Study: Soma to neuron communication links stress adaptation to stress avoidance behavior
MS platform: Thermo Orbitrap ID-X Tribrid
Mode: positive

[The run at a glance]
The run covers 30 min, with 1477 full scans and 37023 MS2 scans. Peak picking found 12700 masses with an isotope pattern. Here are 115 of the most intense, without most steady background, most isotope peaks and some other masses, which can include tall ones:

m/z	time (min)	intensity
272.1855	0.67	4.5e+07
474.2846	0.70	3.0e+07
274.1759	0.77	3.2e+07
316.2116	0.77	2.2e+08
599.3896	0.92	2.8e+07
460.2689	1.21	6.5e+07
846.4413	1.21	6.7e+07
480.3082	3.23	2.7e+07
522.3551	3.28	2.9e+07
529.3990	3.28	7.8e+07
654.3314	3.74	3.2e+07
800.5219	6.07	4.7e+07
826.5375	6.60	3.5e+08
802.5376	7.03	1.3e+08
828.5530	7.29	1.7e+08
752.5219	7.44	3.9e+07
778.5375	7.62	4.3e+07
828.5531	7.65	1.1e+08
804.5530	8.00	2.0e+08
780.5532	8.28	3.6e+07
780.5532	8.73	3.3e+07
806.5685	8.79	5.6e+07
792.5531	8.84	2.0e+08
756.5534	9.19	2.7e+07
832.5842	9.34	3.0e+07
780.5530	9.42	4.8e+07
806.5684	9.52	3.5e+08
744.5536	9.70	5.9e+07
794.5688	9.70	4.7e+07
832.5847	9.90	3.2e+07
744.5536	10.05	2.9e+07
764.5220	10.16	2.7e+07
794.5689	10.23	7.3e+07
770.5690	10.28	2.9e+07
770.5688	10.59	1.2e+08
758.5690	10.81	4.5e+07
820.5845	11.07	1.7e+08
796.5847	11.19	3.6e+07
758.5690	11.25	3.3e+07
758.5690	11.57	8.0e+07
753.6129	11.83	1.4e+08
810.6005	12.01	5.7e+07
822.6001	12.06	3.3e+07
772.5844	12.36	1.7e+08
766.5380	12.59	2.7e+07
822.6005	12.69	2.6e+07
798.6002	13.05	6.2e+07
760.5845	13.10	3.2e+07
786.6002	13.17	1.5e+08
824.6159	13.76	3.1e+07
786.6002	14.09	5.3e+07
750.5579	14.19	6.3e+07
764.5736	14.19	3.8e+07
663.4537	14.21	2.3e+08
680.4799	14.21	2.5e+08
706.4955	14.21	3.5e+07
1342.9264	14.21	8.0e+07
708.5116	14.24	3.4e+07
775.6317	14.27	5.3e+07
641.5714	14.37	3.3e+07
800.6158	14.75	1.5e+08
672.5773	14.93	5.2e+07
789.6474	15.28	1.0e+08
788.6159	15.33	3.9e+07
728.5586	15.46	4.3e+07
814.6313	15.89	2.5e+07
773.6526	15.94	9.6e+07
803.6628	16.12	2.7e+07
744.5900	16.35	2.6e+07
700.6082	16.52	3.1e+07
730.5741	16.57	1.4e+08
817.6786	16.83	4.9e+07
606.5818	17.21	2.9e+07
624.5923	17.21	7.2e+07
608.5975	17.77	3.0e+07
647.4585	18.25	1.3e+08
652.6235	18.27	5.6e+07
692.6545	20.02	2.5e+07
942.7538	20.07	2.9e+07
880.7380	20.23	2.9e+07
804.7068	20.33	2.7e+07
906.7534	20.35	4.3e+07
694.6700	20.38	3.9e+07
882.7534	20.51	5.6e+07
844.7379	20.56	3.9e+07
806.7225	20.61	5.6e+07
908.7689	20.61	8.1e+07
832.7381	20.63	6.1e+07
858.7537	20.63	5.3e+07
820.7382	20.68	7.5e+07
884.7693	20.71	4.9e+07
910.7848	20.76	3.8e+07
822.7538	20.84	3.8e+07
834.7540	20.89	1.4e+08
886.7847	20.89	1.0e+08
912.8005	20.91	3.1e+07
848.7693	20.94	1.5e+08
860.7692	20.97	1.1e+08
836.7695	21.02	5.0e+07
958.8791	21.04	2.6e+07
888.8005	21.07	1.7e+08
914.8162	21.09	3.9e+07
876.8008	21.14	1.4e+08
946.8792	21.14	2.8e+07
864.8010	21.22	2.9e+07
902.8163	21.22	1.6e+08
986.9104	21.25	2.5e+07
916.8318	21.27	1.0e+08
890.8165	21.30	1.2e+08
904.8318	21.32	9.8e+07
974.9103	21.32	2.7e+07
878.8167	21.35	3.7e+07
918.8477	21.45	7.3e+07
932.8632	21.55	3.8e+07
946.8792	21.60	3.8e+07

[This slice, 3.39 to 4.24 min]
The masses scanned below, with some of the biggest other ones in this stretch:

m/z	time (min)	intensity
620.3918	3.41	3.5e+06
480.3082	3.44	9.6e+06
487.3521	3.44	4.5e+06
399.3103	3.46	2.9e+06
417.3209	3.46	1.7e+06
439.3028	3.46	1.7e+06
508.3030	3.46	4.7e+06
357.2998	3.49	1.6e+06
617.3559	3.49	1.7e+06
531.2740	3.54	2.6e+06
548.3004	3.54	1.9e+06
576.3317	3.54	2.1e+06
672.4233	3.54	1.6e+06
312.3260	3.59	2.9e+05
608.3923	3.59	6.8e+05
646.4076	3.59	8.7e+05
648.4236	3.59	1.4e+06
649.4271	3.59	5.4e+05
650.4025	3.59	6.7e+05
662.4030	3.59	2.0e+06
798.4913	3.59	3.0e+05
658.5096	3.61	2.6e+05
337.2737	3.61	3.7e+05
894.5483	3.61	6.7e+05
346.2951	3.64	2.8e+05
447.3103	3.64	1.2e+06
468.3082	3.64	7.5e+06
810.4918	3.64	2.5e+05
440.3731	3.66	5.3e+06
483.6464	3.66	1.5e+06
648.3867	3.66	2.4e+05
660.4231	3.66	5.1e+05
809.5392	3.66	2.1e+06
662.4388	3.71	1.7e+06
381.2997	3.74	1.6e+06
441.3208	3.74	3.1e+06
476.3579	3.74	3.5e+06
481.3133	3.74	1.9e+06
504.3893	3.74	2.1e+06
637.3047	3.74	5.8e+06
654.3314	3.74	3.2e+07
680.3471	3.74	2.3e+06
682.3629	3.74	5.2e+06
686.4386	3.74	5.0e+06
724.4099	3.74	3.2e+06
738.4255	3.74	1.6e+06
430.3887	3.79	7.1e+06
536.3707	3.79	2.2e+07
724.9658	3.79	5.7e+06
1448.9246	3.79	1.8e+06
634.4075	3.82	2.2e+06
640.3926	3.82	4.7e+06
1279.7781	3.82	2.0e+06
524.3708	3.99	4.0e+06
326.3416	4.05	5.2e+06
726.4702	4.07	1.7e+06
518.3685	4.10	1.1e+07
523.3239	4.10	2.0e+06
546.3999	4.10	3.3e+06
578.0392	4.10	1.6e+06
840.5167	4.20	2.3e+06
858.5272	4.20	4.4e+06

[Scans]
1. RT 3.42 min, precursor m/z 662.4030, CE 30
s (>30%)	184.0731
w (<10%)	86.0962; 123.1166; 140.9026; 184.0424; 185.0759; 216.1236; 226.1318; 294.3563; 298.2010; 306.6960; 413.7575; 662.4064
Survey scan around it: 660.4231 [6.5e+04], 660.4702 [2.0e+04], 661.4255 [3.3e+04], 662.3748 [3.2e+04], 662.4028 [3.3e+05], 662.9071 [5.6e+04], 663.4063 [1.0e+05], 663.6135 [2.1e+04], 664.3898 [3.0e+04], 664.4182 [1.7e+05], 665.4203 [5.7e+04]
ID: Likely formula C33H60NO10P ([M+H]+, ion C33H61NO10P+).
Peak formulas, by exact mass:
  123.1166 C9H15+
  184.0731 C5H15NO4P+
  662.4064 C33H61NO10P+ (precursor)

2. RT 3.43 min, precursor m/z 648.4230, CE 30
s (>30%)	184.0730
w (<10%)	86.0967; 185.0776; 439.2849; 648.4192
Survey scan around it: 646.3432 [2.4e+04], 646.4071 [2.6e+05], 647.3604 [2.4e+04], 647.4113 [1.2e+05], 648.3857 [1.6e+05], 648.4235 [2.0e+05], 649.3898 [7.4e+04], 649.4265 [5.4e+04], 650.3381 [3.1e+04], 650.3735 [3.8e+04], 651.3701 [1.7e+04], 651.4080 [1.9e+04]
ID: Best ion formula, uncertain: C33H63NO9P+.
Peak formulas, by exact mass:
  184.0730 C5H15NO4P+
  648.4192 C33H63NO9P+ (precursor)

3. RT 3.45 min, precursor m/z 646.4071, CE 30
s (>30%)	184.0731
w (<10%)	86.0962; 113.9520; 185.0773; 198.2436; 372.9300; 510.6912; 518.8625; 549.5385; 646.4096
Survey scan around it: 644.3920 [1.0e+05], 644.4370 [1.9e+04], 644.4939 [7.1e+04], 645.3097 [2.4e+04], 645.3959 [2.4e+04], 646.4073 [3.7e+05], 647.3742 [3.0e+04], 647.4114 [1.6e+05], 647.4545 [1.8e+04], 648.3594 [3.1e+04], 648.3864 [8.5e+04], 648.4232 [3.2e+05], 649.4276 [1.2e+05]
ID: Best ion formula, uncertain: C33H61NO9P+.
Peak formulas, by exact mass:
  184.0731 C5H15NO4P+
  646.4096 C33H61NO9P+ (precursor)

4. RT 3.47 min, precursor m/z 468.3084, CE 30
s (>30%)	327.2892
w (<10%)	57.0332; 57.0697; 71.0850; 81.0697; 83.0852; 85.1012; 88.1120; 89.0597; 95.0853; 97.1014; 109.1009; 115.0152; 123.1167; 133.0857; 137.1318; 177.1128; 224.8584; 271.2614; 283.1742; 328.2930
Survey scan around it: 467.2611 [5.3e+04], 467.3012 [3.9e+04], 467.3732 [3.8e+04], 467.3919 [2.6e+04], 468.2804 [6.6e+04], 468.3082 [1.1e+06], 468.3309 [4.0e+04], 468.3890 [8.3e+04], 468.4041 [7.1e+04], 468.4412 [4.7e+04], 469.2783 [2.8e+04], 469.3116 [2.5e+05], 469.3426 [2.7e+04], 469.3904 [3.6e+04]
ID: [M+H]+ of LPE 17:0, C22H46NO7P (rule-based lipid annotation). The spectrum gives chain length, not branching or attachment site.
Peak formulas, by exact mass:
  89.0597 C4H9O2+
  109.1009 C8H13+
  327.2892 C20H39O3+

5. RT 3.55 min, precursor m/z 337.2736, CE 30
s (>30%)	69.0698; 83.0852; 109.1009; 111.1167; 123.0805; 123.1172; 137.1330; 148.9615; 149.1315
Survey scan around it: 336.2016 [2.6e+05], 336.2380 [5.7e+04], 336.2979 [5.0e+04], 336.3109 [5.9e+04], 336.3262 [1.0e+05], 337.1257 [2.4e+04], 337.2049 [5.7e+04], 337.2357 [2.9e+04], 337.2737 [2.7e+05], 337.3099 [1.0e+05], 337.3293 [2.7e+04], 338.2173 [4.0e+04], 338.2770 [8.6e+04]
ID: The ion is C21H37O3+. May be an in-source fragment.
Peak formulas, by exact mass:
  69.0698 C5H9+
  83.0852 C6H11+
  109.1009 C8H13+
  111.1167 C8H15+
  123.0805 C8H11O+
  123.1172 C9H15+
  137.1330 C10H17+
  149.1315 C11H17+

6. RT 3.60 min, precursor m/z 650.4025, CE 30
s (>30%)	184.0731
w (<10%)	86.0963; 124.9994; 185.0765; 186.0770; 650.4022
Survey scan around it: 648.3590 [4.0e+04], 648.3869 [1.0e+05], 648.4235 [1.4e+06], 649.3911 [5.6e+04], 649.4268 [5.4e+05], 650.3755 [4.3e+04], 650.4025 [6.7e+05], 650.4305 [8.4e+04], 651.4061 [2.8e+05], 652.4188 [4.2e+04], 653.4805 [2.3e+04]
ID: The ion is C32H61NO10P+.
Peak formulas, by exact mass:
  184.0731 C5H15NO4P+
  650.4022 C32H61NO10P+ (precursor)

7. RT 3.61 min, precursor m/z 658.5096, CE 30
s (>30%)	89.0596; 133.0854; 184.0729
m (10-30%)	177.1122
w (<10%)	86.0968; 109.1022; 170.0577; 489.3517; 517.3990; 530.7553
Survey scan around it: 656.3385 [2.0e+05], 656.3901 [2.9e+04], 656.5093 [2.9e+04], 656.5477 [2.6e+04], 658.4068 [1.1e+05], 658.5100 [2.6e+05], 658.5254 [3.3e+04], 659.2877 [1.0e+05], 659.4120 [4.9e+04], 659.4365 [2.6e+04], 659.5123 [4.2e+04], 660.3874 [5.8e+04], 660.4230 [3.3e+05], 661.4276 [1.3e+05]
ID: Fragments with one fitting formula: 133.0854 C6H13O3+, 89.0596 C4H9O2+. Commonly read as 133.0854 (polyethylene glycol unit), 89.0596 (polyethylene glycol unit), though other structures fit.

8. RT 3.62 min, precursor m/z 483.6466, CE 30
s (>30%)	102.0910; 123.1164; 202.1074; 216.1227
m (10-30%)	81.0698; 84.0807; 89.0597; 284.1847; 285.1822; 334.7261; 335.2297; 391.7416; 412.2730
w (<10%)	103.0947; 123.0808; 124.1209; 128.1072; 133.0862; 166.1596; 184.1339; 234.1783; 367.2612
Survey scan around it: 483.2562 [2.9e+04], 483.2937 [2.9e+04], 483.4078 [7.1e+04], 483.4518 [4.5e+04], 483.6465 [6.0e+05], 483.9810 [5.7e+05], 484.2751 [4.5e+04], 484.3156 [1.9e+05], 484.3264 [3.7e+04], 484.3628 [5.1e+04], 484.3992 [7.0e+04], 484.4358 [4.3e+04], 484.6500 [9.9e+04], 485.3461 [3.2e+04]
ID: Fragments with one fitting formula: 123.1164 C9H15+, 102.0910 C5H12NO+, 89.0597 C4H9O2+, 84.0807 C5H10N+, 81.0698 C6H9+. The spectrum may be mixed.

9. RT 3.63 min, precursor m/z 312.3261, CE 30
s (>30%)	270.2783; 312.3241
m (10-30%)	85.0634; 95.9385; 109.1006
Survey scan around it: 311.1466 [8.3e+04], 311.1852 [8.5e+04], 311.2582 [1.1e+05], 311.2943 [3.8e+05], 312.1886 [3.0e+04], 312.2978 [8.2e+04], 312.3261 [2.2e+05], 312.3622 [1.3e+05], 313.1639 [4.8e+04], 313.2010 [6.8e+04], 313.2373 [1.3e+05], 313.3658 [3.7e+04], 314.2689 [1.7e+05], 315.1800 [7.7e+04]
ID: The ion is C20H42NO+.
Peak formulas, by exact mass:
  109.1006 C8H13+
  270.2783 C17H36NO+
  312.3241 C20H42NO+ (precursor)

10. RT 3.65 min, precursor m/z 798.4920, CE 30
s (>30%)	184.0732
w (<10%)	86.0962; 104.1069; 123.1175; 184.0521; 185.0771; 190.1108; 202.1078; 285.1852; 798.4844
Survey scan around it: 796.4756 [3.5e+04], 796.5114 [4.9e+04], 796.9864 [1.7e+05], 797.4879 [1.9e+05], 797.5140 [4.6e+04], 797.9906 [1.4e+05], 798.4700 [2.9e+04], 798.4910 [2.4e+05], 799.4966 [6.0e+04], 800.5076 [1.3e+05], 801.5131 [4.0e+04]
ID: A weak lead: PS 36:5;O, C42H72NO11P, [M+H]+.
Peak formulas, by exact mass:
  184.0732 C5H15NO4P+
  798.4844 C42H73NO11P+ (precursor)

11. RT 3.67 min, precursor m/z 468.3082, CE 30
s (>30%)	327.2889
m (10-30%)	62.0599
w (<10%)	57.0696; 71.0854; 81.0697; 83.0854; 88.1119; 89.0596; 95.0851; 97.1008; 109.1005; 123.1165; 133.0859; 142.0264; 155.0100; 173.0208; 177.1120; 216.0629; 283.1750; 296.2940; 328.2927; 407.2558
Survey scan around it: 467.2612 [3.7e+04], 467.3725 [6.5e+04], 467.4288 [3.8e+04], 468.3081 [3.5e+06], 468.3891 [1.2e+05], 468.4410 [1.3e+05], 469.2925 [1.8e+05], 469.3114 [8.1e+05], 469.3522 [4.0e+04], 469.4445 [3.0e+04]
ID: Level 3: LPE 17:0 | C22H46NO7P | [M+H]+. The spectrum gives chain length, not branching or attachment site.
Peak formulas, by exact mass:
  62.0599 C2H8NO+
  155.0100 C3H8O5P+
  296.2940 C19H38NO+
  327.2889 C20H39O3+

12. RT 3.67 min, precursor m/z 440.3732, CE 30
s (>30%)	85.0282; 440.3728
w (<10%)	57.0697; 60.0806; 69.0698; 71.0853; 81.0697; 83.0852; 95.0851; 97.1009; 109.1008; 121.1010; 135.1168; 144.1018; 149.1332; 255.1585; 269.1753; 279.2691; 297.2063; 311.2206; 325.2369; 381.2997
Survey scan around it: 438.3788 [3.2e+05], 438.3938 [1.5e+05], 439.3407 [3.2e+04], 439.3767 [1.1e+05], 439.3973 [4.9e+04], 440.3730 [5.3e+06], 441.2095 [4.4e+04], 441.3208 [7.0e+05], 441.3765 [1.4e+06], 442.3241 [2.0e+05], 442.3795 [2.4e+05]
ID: CAR 19:1, C26H49NO4, [M+H]+; acylcarnitine by its class-specific fragments. The chain is known only by its carbons and double bonds.
Peak formulas, by exact mass:
  60.0806 C3H10N+
  85.0282 C4H5O2+
  144.1018 C7H14NO2+
  381.2997 C23H41O4+
  440.3728 C26H50NO4+ (precursor)

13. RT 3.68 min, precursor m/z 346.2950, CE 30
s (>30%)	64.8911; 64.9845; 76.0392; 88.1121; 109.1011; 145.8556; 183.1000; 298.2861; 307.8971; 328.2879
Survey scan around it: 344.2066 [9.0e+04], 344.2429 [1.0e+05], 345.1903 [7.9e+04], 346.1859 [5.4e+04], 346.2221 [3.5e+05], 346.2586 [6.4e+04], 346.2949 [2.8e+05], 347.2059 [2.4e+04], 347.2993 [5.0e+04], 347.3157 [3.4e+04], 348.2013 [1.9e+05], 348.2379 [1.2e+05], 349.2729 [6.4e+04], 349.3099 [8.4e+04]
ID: Best ion formula, uncertain: C19H40NO4+. The spectrum may be mixed.

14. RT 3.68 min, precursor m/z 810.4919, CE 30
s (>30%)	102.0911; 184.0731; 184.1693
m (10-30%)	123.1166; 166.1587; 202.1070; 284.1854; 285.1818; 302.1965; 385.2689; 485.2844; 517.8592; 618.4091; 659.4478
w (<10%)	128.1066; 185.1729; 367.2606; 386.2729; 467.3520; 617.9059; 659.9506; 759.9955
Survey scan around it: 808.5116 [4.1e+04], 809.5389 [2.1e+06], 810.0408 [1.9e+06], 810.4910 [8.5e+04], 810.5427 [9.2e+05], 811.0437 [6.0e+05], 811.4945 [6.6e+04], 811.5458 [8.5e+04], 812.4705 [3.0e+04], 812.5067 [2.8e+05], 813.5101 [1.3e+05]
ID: Fragments with one fitting formula: 166.1587 C11H20N+, 128.1066 C7H14NO+, 123.1166 C9H15+, 102.0911 C5H12NO+. The spectrum may be mixed.

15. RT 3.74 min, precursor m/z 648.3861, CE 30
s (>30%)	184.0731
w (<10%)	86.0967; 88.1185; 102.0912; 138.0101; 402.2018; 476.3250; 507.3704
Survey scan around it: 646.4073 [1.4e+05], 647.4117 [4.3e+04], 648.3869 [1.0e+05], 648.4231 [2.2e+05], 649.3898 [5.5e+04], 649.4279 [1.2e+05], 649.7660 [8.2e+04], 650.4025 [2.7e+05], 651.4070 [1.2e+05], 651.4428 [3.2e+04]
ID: Best ion formula, uncertain: C32H59NO10P+. A better scan would help confirm this. The spectrum may be mixed.
Peak formulas, by exact mass:
  184.0731 C5H15NO4P+

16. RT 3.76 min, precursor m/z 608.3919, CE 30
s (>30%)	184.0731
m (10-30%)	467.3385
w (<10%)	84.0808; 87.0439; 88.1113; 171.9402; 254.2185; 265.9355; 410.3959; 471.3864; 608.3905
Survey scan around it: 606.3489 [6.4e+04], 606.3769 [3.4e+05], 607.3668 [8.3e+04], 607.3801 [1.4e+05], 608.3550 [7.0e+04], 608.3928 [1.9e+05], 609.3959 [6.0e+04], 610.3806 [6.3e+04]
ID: Best ion formula, uncertain: C30H59NO9P+.
Peak formulas, by exact mass:
  84.0808 C5H10N+
  184.0731 C5H15NO4P+
  608.3905 C30H59NO9P+ (precursor)

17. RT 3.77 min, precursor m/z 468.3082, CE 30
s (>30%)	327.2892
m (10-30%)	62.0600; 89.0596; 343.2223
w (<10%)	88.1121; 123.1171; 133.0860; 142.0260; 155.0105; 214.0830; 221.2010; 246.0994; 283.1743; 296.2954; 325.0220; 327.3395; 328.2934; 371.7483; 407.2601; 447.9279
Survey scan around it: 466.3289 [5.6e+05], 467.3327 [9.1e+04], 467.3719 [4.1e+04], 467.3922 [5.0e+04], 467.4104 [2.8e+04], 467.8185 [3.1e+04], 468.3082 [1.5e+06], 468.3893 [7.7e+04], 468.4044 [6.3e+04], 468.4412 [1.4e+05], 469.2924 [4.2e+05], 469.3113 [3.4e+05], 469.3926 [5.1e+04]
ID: Lipid: LPE 17:0 (C22H46NO7P, [M+H]+).
Peak formulas, by exact mass:
  62.0600 C2H8NO+
  88.1121 C5H14N+
  89.0596 C4H9O2+
  133.0860 C6H13O3+
  155.0105 C3H8O5P+
  327.2892 C20H39O3+

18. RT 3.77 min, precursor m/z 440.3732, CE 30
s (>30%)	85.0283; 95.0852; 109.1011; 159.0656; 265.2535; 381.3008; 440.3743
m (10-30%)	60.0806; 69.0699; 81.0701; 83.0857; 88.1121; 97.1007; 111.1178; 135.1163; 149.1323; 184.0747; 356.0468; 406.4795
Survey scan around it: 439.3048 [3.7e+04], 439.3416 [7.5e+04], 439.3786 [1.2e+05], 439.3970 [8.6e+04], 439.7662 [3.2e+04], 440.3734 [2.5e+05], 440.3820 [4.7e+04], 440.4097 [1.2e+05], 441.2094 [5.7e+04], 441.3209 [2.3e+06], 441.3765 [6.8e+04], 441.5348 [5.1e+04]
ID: Level 3: CAR 19:1 | C26H49NO4 | [M+H]+.
Peak formulas, by exact mass:
  60.0806 C3H10N+
  69.0699 C5H9+
  81.0701 C6H9+
  83.0857 C6H11+
  85.0283 C4H5O2+
  88.1121 C5H14N+
  95.0852 C7H11+
  97.1007 C7H13+
  109.1011 C8H13+
  135.1163 C10H15+
  149.1323 C11H17+
  159.0656 C7H11O4+
  440.3743 C26H50NO4+ (precursor)

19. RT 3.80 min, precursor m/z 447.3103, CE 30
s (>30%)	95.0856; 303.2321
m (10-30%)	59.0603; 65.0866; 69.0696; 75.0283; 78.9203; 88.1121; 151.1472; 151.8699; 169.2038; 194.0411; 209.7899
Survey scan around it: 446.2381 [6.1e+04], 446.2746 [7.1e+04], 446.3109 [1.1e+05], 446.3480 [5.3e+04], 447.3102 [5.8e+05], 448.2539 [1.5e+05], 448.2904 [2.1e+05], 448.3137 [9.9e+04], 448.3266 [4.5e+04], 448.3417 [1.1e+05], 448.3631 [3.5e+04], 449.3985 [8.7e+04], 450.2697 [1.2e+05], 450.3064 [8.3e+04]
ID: Best ion formula, uncertain: C27H43O5+. A better scan would help confirm this.
Peak formulas, by exact mass:
  69.0696 C5H9+
  95.0856 C7H11+
  151.1472 C11H19+
  303.2321 C20H31O2+

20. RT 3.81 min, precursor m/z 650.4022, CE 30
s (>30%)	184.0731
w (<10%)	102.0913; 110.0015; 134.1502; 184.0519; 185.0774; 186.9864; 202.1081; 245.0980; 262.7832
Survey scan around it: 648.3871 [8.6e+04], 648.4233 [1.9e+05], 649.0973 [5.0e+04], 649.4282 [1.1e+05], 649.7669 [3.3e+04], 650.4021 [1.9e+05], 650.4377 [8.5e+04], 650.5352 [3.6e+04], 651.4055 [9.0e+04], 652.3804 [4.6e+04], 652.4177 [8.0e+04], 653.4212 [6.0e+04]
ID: The ion is C32H61NO10P+. Class: Glycerophospholipids.
Peak formulas, by exact mass:
  184.0731 C5H15NO4P+

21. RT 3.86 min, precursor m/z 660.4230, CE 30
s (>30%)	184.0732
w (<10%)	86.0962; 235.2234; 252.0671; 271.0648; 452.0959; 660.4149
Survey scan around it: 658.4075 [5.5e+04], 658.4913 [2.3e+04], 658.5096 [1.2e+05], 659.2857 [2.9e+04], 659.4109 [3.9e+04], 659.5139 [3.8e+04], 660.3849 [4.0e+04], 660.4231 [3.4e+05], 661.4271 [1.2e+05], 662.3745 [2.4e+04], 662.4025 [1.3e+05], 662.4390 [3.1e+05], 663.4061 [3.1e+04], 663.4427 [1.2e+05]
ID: A weak lead: PS O-28:3, C34H62NO9P, [M+H]+.
Peak formulas, by exact mass:
  184.0732 C5H15NO4P+
  660.4149 C34H63NO9P+ (precursor)

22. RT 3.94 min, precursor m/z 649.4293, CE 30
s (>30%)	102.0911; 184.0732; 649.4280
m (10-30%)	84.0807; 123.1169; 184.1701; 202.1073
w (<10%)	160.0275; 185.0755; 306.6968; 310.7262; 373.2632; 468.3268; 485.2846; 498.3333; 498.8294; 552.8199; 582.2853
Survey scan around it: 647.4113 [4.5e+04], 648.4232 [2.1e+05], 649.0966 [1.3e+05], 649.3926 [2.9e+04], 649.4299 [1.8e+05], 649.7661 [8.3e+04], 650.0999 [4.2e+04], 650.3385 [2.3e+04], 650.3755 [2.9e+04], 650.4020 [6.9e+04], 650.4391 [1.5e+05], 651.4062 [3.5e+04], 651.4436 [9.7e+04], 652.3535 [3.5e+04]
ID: Fragments with one fitting formula: 123.1169 C9H15+, 102.0911 C5H12NO+, 84.0807 C5H10N+. The spectrum may be mixed.

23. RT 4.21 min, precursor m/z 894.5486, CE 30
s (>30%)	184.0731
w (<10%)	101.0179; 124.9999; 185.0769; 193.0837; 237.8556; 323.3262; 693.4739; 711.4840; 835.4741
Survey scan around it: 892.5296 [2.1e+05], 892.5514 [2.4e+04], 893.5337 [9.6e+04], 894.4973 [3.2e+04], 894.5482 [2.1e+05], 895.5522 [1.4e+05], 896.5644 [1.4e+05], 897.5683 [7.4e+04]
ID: Best ion formula, uncertain: C48H81NO12P+. A better scan would help confirm this.
Peak formulas, by exact mass:
  184.0731 C5H15NO4P+

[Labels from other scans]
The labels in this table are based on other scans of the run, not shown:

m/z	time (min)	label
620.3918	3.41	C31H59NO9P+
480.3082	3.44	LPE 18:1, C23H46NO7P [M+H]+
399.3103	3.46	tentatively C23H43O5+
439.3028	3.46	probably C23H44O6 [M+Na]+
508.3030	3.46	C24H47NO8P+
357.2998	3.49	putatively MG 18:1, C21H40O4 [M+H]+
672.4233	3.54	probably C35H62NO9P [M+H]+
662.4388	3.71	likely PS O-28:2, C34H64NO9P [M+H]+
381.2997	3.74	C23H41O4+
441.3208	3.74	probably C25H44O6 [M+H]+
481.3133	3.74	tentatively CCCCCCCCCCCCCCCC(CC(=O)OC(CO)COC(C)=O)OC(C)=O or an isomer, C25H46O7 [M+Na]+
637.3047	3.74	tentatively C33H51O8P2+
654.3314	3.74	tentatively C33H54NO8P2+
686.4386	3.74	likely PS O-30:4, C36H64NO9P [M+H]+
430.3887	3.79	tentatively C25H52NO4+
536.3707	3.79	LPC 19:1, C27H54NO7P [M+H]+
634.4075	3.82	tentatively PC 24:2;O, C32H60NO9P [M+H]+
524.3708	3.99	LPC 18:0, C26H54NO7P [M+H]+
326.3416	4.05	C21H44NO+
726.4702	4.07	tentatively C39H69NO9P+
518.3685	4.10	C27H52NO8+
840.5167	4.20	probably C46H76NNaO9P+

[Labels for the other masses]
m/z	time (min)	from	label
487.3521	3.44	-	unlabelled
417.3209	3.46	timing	probably [M+H]+ of the molecule that gives 439.3028 (C23H44O6)
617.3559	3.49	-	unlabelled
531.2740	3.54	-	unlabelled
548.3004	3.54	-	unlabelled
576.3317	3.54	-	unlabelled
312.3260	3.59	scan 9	C20H42NO+
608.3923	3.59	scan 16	tentatively C30H59NO9P+
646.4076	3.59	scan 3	tentatively C33H61NO9P+
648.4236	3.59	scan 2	tentatively C33H63NO9P+
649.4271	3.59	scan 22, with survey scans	probably an isotope peak of 648.4236
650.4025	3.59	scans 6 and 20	C32H61NO10P+
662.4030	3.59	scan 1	probably C33H60NO10P [M+H]+
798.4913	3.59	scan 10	tentatively PS 36:5;O, C42H72NO11P [M+H]+
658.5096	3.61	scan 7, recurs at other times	unlabelled (perhaps background, or a peak's tail)
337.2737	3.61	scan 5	C21H37O3+
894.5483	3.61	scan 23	tentatively C48H81NO12P+
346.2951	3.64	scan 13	tentatively C19H40NO4+ (the spectrum may be mixed)
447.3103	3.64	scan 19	tentatively C27H43O5+
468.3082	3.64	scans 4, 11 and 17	LPE 17:0, C22H46NO7P [M+H]+
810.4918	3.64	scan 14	unlabelled
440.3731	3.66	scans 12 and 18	CAR 19:1, C26H49NO4 [M+H]+
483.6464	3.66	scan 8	unlabelled
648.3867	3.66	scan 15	tentatively C32H59NO10P+ (the spectrum may be mixed)
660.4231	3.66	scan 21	tentatively PS O-28:3, C34H62NO9P [M+H]+
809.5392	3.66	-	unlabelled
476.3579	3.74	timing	probably [M+NH4]+ of the molecule that gives 481.3133 (C25H46O7)
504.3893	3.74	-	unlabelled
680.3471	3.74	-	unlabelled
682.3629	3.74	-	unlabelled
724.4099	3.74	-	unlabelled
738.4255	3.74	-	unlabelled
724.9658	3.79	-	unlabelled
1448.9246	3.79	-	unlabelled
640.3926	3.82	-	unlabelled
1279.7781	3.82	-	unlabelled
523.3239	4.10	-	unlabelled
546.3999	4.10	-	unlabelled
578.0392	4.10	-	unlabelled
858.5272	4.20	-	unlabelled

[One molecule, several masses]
- At 3.46 min, 2 masses probably come from one molecule, C23H44O6: 439.3028 [M+Na]+ and 417.3209 [M+H]+.
- At 3.74 min, 2 masses probably come from one molecule, tentatively CCCCCCCCCCCCCCCC(CC(=O)OC(CO)COC(C)=O)OC(C)=O or an isomer (C25H46O7): 481.3133 [M+Na]+ and 476.3579 [M+NH4]+.